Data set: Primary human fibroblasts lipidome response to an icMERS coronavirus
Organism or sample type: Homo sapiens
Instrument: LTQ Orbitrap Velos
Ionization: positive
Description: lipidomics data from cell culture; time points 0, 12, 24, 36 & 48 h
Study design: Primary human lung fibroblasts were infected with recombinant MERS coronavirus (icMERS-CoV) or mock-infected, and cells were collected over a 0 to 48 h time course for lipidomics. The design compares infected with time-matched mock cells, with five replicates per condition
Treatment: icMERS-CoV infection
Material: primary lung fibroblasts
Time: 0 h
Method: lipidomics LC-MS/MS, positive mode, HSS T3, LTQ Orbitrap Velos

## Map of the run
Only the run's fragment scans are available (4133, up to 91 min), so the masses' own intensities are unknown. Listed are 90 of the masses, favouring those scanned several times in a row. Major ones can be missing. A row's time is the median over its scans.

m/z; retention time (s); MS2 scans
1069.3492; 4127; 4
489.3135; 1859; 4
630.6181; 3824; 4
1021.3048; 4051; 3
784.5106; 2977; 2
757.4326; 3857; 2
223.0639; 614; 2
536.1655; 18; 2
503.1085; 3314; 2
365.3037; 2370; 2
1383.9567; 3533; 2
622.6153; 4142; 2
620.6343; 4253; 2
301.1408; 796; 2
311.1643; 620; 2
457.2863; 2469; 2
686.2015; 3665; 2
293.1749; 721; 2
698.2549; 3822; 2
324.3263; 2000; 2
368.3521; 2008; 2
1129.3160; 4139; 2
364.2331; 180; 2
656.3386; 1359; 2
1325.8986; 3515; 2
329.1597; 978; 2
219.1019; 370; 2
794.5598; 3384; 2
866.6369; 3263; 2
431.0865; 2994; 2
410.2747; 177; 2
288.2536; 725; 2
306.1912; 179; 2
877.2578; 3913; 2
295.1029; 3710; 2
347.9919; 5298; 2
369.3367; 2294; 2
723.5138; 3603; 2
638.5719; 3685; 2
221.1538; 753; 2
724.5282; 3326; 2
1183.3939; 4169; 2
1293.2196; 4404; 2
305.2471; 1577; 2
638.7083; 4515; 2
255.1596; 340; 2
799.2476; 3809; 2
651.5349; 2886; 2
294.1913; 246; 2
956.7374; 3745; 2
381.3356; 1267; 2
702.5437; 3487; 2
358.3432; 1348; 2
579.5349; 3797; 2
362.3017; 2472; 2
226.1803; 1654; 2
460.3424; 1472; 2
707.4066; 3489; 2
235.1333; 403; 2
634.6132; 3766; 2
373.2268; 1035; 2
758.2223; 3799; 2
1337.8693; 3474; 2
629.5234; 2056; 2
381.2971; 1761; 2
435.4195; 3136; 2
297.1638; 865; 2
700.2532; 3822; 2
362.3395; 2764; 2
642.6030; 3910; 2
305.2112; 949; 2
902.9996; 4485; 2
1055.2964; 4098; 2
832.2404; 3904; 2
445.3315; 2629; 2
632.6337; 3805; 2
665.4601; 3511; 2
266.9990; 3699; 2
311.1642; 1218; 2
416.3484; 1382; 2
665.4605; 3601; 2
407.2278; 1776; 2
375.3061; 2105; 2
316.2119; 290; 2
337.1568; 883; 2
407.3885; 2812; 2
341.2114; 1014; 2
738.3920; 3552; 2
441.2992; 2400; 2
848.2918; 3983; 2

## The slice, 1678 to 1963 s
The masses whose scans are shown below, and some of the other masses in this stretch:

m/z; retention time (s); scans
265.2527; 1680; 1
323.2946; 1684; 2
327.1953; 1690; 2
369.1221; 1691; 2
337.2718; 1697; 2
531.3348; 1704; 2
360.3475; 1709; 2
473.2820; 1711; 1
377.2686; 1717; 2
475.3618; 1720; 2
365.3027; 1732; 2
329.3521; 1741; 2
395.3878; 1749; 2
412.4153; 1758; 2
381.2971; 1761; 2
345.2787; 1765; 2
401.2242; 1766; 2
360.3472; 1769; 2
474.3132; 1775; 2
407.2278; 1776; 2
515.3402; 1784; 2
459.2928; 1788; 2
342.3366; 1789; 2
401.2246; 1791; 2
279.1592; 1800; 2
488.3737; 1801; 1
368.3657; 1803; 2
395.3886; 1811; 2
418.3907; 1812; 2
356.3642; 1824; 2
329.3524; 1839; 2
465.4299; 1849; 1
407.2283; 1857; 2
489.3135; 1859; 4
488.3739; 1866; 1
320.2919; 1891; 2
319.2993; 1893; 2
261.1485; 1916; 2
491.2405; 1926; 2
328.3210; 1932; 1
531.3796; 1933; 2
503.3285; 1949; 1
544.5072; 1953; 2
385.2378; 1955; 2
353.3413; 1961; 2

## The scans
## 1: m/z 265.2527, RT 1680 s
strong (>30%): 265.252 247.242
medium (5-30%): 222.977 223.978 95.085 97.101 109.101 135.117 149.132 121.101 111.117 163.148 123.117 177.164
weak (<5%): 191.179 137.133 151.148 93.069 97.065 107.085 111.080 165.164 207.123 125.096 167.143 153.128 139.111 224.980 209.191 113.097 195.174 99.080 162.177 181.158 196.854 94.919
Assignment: The ion is C18H33O+. (p = 1.00).
Assigned peaks:
  93.069 = C7H9+
  95.085 = C7H11+
  97.065 = C6H9O+
  97.101 = C7H13+
  99.080 = C6H11O+
  107.085 = C8H11+
  109.101 = C8H13+
  111.080 = C7H11O+
  111.117 = C8H15+
  113.097 = C7H13O+
  121.101 = C9H13+
  123.117 = C9H15+
  125.096 = C8H13O+
  135.117 = C10H15+
  137.133 = C10H17+
  139.111 = C9H15O+
  149.132 = C11H17+
  151.148 = C11H19+
  153.128 = C10H17O+
  163.148 = C12H19+
  165.164 = C12H21+
  167.143 = C11H19O+ (loss of C7H14)
  177.164 = C13H21+ (loss of C5H12O)
  191.179 = C14H23+ (loss of C4H10O)
  195.174 = C13H23O+ (loss of C5H10)
  209.191 = C14H25O+ (loss of C4H8)
  247.242 = C18H31+ (loss of H2O)
  265.252 = precursor

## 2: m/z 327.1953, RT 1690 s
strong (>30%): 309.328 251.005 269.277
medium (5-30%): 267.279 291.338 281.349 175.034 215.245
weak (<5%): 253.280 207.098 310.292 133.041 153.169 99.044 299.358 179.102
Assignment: The ion is C21H27O3+. This scan alone may not settle the call. Some main peaks are unassigned, so the spectrum may be mixed.

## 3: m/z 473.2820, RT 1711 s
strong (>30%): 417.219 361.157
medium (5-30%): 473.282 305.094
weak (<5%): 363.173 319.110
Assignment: C28H42O4P+; most likely C28H41O4P as [M+H]+. No structure assigned. (p = 0.92).
Structure candidates for C28H41O4P [M+H]+, most likely first:
  CC(C)(C)c1cc2c(c(C(C)(C)C)c1)OP(=O)(O)Oc1c-2cc(C(C)(C)C)cc1C(C)(C)C 0.44
  CCCc1cc2c(c(C(C)(C)C)c1)OP(=O)(O)Oc1c(cc(CCC)cc1C(C)(C)C)CC2 0.03
  not listed 0.53
Assigned peaks:
  305.094 = C16H18O4P+
  361.157 = C20H26O4P+
  363.173 = C20H28O4P+
  417.219 = C24H34O4P+ (loss of C4H8)
  473.282 = precursor

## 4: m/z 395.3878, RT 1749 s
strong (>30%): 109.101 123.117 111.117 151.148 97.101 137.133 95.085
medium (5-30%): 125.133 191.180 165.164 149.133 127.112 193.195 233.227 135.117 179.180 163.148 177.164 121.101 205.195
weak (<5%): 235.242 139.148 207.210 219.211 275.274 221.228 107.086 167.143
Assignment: C26H51O2+; most likely C26H50O2 as [M+H]+. No structure assigned. (p = 0.80).
Assigned peaks:
  95.085 = C7H11+
  97.101 = C7H13+
  109.101 = C8H13+
  111.117 = C8H15+
  121.101 = C9H13+
  123.117 = C9H15+
  125.133 = C9H17+
  127.112 = C8H15O+
  135.117 = C10H15+
  137.133 = C10H17+
  139.148 = C10H19+
  149.133 = C11H17+
  151.148 = C11H19+
  163.148 = C12H19+
  165.164 = C12H21+
  177.164 = C13H21+
  179.180 = C13H23+
  191.180 = C14H23+
  193.195 = C14H25+
  205.195 = C15H25+
  207.210 = C15H27+
  235.242 = C17H31+

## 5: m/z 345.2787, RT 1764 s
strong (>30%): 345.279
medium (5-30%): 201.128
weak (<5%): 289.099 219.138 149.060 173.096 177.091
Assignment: The ion is C23H37O2+. (p = 0.97).
Assigned peaks:
  149.060 = C9H9O2+
  173.096 = C12H13O+
  201.128 = C14H17O+
  219.138 = C14H19O2+
  345.279 = precursor

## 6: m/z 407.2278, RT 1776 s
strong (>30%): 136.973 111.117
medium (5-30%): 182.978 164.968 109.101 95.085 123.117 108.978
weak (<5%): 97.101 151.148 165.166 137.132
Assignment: C20H39O4S2+; most likely C20H38O4S2 as [M+H]+. No structure assigned. (p = 0.95).
Structure candidates for C20H38O4S2 [M+H]+, most likely first:
  CCCCC(CC)COC(=O)CSSCC(=O)OCC(CC)CCCC 0.26
  CC(C)CCCCCOC(=O)CSSCC(=O)OCCCCCC(C)C 0.12
  octyl 2-[(2-octoxy-2-oxoethyl)disulfanyl]acetate, CCCCCCCCOC(=O)CSSCC(=O)OCCCCCCCC 0.06
  not listed 0.56
Assigned peaks:
  95.085 = C7H11+
  108.978 = C2H5OS2+
  109.101 = C8H13+
  111.117 = C8H15+
  123.117 = C9H15+
  136.973 = C3H5O2S2+
  164.968 = C4H5O3S2+
  182.978 = C4H7O4S2+

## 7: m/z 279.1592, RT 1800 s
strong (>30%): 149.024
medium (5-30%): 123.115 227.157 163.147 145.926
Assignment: C16H23O4+; most likely C16H22O4 as [M+H]+. No structure assigned. (p = 0.92).
Assigned peaks:
  149.024 = C8H5O3+
  163.147 = C12H19+

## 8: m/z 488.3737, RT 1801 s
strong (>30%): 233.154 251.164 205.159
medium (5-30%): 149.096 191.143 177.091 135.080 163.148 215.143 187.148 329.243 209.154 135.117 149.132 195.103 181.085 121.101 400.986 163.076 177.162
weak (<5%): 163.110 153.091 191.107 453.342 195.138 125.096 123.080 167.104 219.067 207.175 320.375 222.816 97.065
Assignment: C30H50NO4+; most likely C30H46O4 as [M+NH4]+. No structure assigned. (p = 0.96).
Assigned peaks:
  121.101 = C9H13+
  135.080 = C9H11O+
  135.117 = C10H15+
  149.096 = C10H13O+
  149.132 = C11H17+
  153.091 = C9H13O2+
  163.076 = C10H11O2+
  163.148 = C12H19+
  177.091 = C11H13O2+
  181.085 = C10H13O3+
  187.148 = C14H19+
  191.107 = C12H15O2+
  191.143 = C13H19O+
  195.138 = C12H19O2+
  205.159 = C14H21O+
  209.154 = C13H21O2+
  215.143 = C15H19O+
  233.154 = C15H21O2+
  251.164 = C15H23O3+

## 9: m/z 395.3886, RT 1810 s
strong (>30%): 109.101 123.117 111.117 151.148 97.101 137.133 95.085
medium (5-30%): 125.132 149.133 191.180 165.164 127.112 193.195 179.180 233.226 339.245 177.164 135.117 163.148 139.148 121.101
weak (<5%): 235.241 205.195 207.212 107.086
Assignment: C26H51O2+; most likely C26H50O2 as [M+H]+. No structure assigned. (p = 0.80).
Assigned peaks:
  95.085 = C7H11+
  97.101 = C7H13+
  109.101 = C8H13+
  111.117 = C8H15+
  121.101 = C9H13+
  123.117 = C9H15+
  125.132 = C9H17+
  127.112 = C8H15O+
  135.117 = C10H15+
  137.133 = C10H17+
  139.148 = C10H19+
  149.133 = C11H17+
  151.148 = C11H19+
  163.148 = C12H19+
  165.164 = C12H21+
  177.164 = C13H21+
  179.180 = C13H23+
  191.180 = C14H23+
  193.195 = C14H25+
  205.195 = C15H25+
  235.241 = C17H31+

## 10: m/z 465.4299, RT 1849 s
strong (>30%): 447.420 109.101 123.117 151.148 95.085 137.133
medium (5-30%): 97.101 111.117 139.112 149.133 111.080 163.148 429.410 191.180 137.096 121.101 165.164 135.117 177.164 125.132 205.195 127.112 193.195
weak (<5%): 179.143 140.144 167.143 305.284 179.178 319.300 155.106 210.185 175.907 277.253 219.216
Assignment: The ion is C30H57O3+. (p = 0.97).
Assigned peaks:
  95.085 = C7H11+
  97.101 = C7H13+
  109.101 = C8H13+
  111.080 = C7H11O+
  111.117 = C8H15+
  121.101 = C9H13+
  123.117 = C9H15+
  125.132 = C9H17+
  127.112 = C8H15O+
  135.117 = C10H15+
  137.096 = C9H13O+
  137.133 = C10H17+
  139.112 = C9H15O+
  149.133 = C11H17+
  151.148 = C11H19+
  163.148 = C12H19+
  165.164 = C12H21+
  167.143 = C11H19O+
  177.164 = C13H21+
  179.143 = C12H19O+
  191.180 = C14H23+
  193.195 = C14H25+
  205.195 = C15H25+
  305.284 = C21H37O+
  319.300 = C22H39O+
  429.410 = C30H53O+ (loss of 2 H2O)
  447.420 = C30H55O2+ (loss of H2O)

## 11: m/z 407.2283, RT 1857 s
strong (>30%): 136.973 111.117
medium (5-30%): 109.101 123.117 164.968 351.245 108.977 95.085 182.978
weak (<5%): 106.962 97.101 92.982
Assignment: C20H39O4S2+; most likely C20H38O4S2 as [M+H]+. No structure assigned. (p = 0.93).
Structure candidates for C20H38O4S2 [M+H]+, most likely first:
  CCCCC(CC)COC(=O)CSSCC(=O)OCC(CC)CCCC 0.26
  CC(C)CCCCCOC(=O)CSSCC(=O)OCCCCCC(C)C 0.12
  octyl 2-[(2-octoxy-2-oxoethyl)disulfanyl]acetate, CCCCCCCCOC(=O)CSSCC(=O)OCCCCCCCC 0.06
  not listed 0.56
Assigned peaks:
  95.085 = C7H11+
  106.962 = C2H3OS2+
  108.977 = C2H5OS2+
  109.101 = C8H13+
  111.117 = C8H15+
  123.117 = C9H15+
  136.973 = C3H5O2S2+
  164.968 = C4H5O3S2+
  182.978 = C4H7O4S2+

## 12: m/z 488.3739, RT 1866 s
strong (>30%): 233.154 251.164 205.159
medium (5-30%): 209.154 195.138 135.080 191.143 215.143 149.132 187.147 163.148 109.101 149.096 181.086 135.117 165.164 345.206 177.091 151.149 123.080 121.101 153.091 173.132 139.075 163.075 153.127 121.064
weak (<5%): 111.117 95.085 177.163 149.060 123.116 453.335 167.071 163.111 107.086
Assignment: The ion is C30H50NO4+. (p = 0.99).
Assigned peaks:
  95.085 = C7H11+
  109.101 = C8H13+
  111.117 = C8H15+
  121.064 = C8H9O+
  121.101 = C9H13+
  123.080 = C8H11O+
  123.116 = C9H15+
  135.080 = C9H11O+
  135.117 = C10H15+
  139.075 = C8H11O2+
  149.060 = C9H9O2+
  149.096 = C10H13O+
  149.132 = C11H17+
  151.149 = C11H19+
  153.091 = C9H13O2+
  153.127 = C10H17O+
  163.075 = C10H11O2+
  163.148 = C12H19+
  165.164 = C12H21+
  173.132 = C13H17+
  177.091 = C11H13O2+
  181.086 = C10H13O3+
  187.147 = C14H19+
  191.143 = C13H19O+
  195.138 = C12H19O2+
  205.159 = C14H21O+
  209.154 = C13H21O2+
  215.143 = C15H19O+
  233.154 = C15H21O2+
  251.164 = C15H23O3+
  345.206 = C21H29O4+

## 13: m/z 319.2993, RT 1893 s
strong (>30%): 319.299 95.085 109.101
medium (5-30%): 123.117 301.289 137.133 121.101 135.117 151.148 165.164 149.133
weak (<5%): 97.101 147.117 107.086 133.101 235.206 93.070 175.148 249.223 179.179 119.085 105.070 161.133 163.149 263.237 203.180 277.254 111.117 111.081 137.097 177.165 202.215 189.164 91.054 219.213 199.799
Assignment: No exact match. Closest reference: FA 18:2 ([M+H-H2O]+ 263.2369), shifted by +56.0626 (+C4H8). 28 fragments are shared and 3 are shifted. Ion formula C22H39O+. Reads as C4H8 more (longer chain). The link is tentative.
Assigned peaks:
  91.054 = C7H7+
  93.070 = C7H9+
  95.085 = C7H11+
  97.101 = C7H13+
  105.070 = C8H9+
  107.086 = C8H11+
  109.101 = C8H13+
  111.081 = C7H11O+
  111.117 = C8H15+
  119.085 = C9H11+
  121.101 = C9H13+
  123.117 = C9H15+
  133.101 = C10H13+
  135.117 = C10H15+
  137.097 = C9H13O+
  137.133 = C10H17+
  147.117 = C11H15+
  149.133 = C11H17+
  151.148 = C11H19+
  161.133 = C12H17+
  165.164 = C12H21+
  175.148 = C13H19+
  177.165 = C13H21+
  179.179 = C13H23+
  189.164 = C14H21+
  203.180 = C15H23+
  263.237 = C18H31O+ (loss of C4H8)
  301.289 = C22H37+ (loss of H2O)
  319.299 = precursor

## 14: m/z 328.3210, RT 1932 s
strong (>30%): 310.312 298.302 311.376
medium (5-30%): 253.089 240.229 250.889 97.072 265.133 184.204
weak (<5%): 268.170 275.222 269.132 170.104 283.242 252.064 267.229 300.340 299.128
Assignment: The ion is C20H42NO2+. (p = 1.00).
Assigned peaks:
  310.312 = C20H40NO+ (loss of H2O)

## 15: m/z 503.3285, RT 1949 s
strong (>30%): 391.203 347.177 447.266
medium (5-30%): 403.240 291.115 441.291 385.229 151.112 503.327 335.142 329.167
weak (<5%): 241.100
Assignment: C30H48O4P+; most likely C30H47O4P as [M+H]+. No structure assigned. (p = 0.96). Class: Benzene and substituted derivatives.
Structure candidates for C30H47O4P [M+H]+, most likely first:
  bis(2,4-ditert-butylphenyl) 2-hydroxyethyl phosphite, CC(C)(C)c1ccc(OP(OCCO)Oc2ccc(C(C)(C)C)cc2C(C)(C)C)c(C(C)(C)C)c1 0.34
  not listed 0.66
Assigned peaks:
  151.112 = C10H15O+
  241.100 = C12H18O3P+
  291.115 = C16H20O3P+
  347.177 = C20H28O3P+
  391.203 = C22H32O4P+
  403.240 = C24H36O3P+
  447.266 = C26H40O4P+ (loss of C4H8)
  503.327 = precursor

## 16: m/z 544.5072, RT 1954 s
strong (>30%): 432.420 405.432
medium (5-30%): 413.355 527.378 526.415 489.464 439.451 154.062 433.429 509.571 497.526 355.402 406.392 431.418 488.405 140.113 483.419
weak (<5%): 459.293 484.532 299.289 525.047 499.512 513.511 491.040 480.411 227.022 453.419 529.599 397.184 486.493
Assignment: Tentative formulas, best first: C36H66NO2+, score 0.33. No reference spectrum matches.

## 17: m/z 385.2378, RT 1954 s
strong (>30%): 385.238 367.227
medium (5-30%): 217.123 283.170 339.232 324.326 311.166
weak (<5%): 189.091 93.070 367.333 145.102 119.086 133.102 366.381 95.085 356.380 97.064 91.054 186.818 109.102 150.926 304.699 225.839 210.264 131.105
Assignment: The ion is C24H33O4+. (p = 1.00).
Assigned peaks:
  93.070 = C7H9+
  95.085 = C7H11+
  97.064 = C6H9O+
  119.086 = C9H11+
  133.102 = C10H13+
  189.091 = C12H13O2+
  217.123 = C14H17O2+
  283.170 = C19H23O2+
  339.232 = C23H31O2+ (loss of CH2O2)
  367.227 = C24H31O3+ (loss of H2O)
  385.238 = precursor

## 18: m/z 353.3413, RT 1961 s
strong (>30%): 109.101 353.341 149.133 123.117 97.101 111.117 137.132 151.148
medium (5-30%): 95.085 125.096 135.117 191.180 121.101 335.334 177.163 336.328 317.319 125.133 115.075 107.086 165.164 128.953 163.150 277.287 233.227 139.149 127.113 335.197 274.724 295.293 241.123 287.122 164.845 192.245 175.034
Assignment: C23H45O2+; most likely C23H44O2 as [M+H]+. No structure assigned. (p = 0.90).
Assigned peaks:
  95.085 = C7H11+
  97.101 = C7H13+
  107.086 = C8H11+
  109.101 = C8H13+
  111.117 = C8H15+
  115.075 = C6H11O2+
  121.101 = C9H13+
  123.117 = C9H15+
  125.096 = C8H13O+
  125.133 = C9H17+
  127.113 = C8H15O+
  135.117 = C10H15+
  137.132 = C10H17+
  149.133 = C11H17+
  151.148 = C11H19+
  165.164 = C12H21+
  177.163 = C13H21+
  191.180 = C14H23+
  317.319 = C23H41+ (loss of 2 H2O)
  353.341 = precursor

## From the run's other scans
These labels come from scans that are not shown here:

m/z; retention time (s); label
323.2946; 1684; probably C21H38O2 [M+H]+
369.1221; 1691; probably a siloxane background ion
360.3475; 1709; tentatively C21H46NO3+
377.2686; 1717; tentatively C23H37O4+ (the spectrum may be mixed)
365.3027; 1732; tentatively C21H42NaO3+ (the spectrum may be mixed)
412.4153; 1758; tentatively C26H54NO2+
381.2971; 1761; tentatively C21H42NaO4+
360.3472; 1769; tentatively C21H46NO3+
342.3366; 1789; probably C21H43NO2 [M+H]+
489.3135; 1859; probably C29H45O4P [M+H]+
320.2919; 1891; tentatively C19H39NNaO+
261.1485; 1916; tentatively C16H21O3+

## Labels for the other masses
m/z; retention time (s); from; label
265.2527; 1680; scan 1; C18H33O+
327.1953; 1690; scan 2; probably C21H27O3+ (the spectrum may be mixed)
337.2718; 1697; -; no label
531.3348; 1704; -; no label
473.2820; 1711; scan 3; probably C28H41O4P [M+H]+
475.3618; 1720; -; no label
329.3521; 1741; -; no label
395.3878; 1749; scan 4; probably C26H50O2 [M+H]+
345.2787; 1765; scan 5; C23H37O2+
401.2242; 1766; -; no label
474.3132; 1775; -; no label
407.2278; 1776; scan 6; probably C20H38O4S2 [M+H]+
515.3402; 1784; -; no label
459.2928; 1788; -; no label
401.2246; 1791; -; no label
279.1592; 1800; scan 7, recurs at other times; probably C16H22O4 [M+H]+ (perhaps background, or a peak's tail)
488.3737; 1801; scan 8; probably C30H46O4 [M+NH4]+
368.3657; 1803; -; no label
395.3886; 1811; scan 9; probably C26H50O2 [M+H]+
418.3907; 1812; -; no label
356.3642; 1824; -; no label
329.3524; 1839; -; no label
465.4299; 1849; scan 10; C30H57O3+
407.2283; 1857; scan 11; probably C20H38O4S2 [M+H]+
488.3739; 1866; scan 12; C30H50NO4+
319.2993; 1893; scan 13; C22H39O+
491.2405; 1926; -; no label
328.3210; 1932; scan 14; C20H42NO2+
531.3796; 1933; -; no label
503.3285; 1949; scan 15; probably C30H47O4P [M+H]+
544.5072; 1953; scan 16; no label
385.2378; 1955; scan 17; C24H33O4+
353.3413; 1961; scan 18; probably C23H44O2 [M+H]+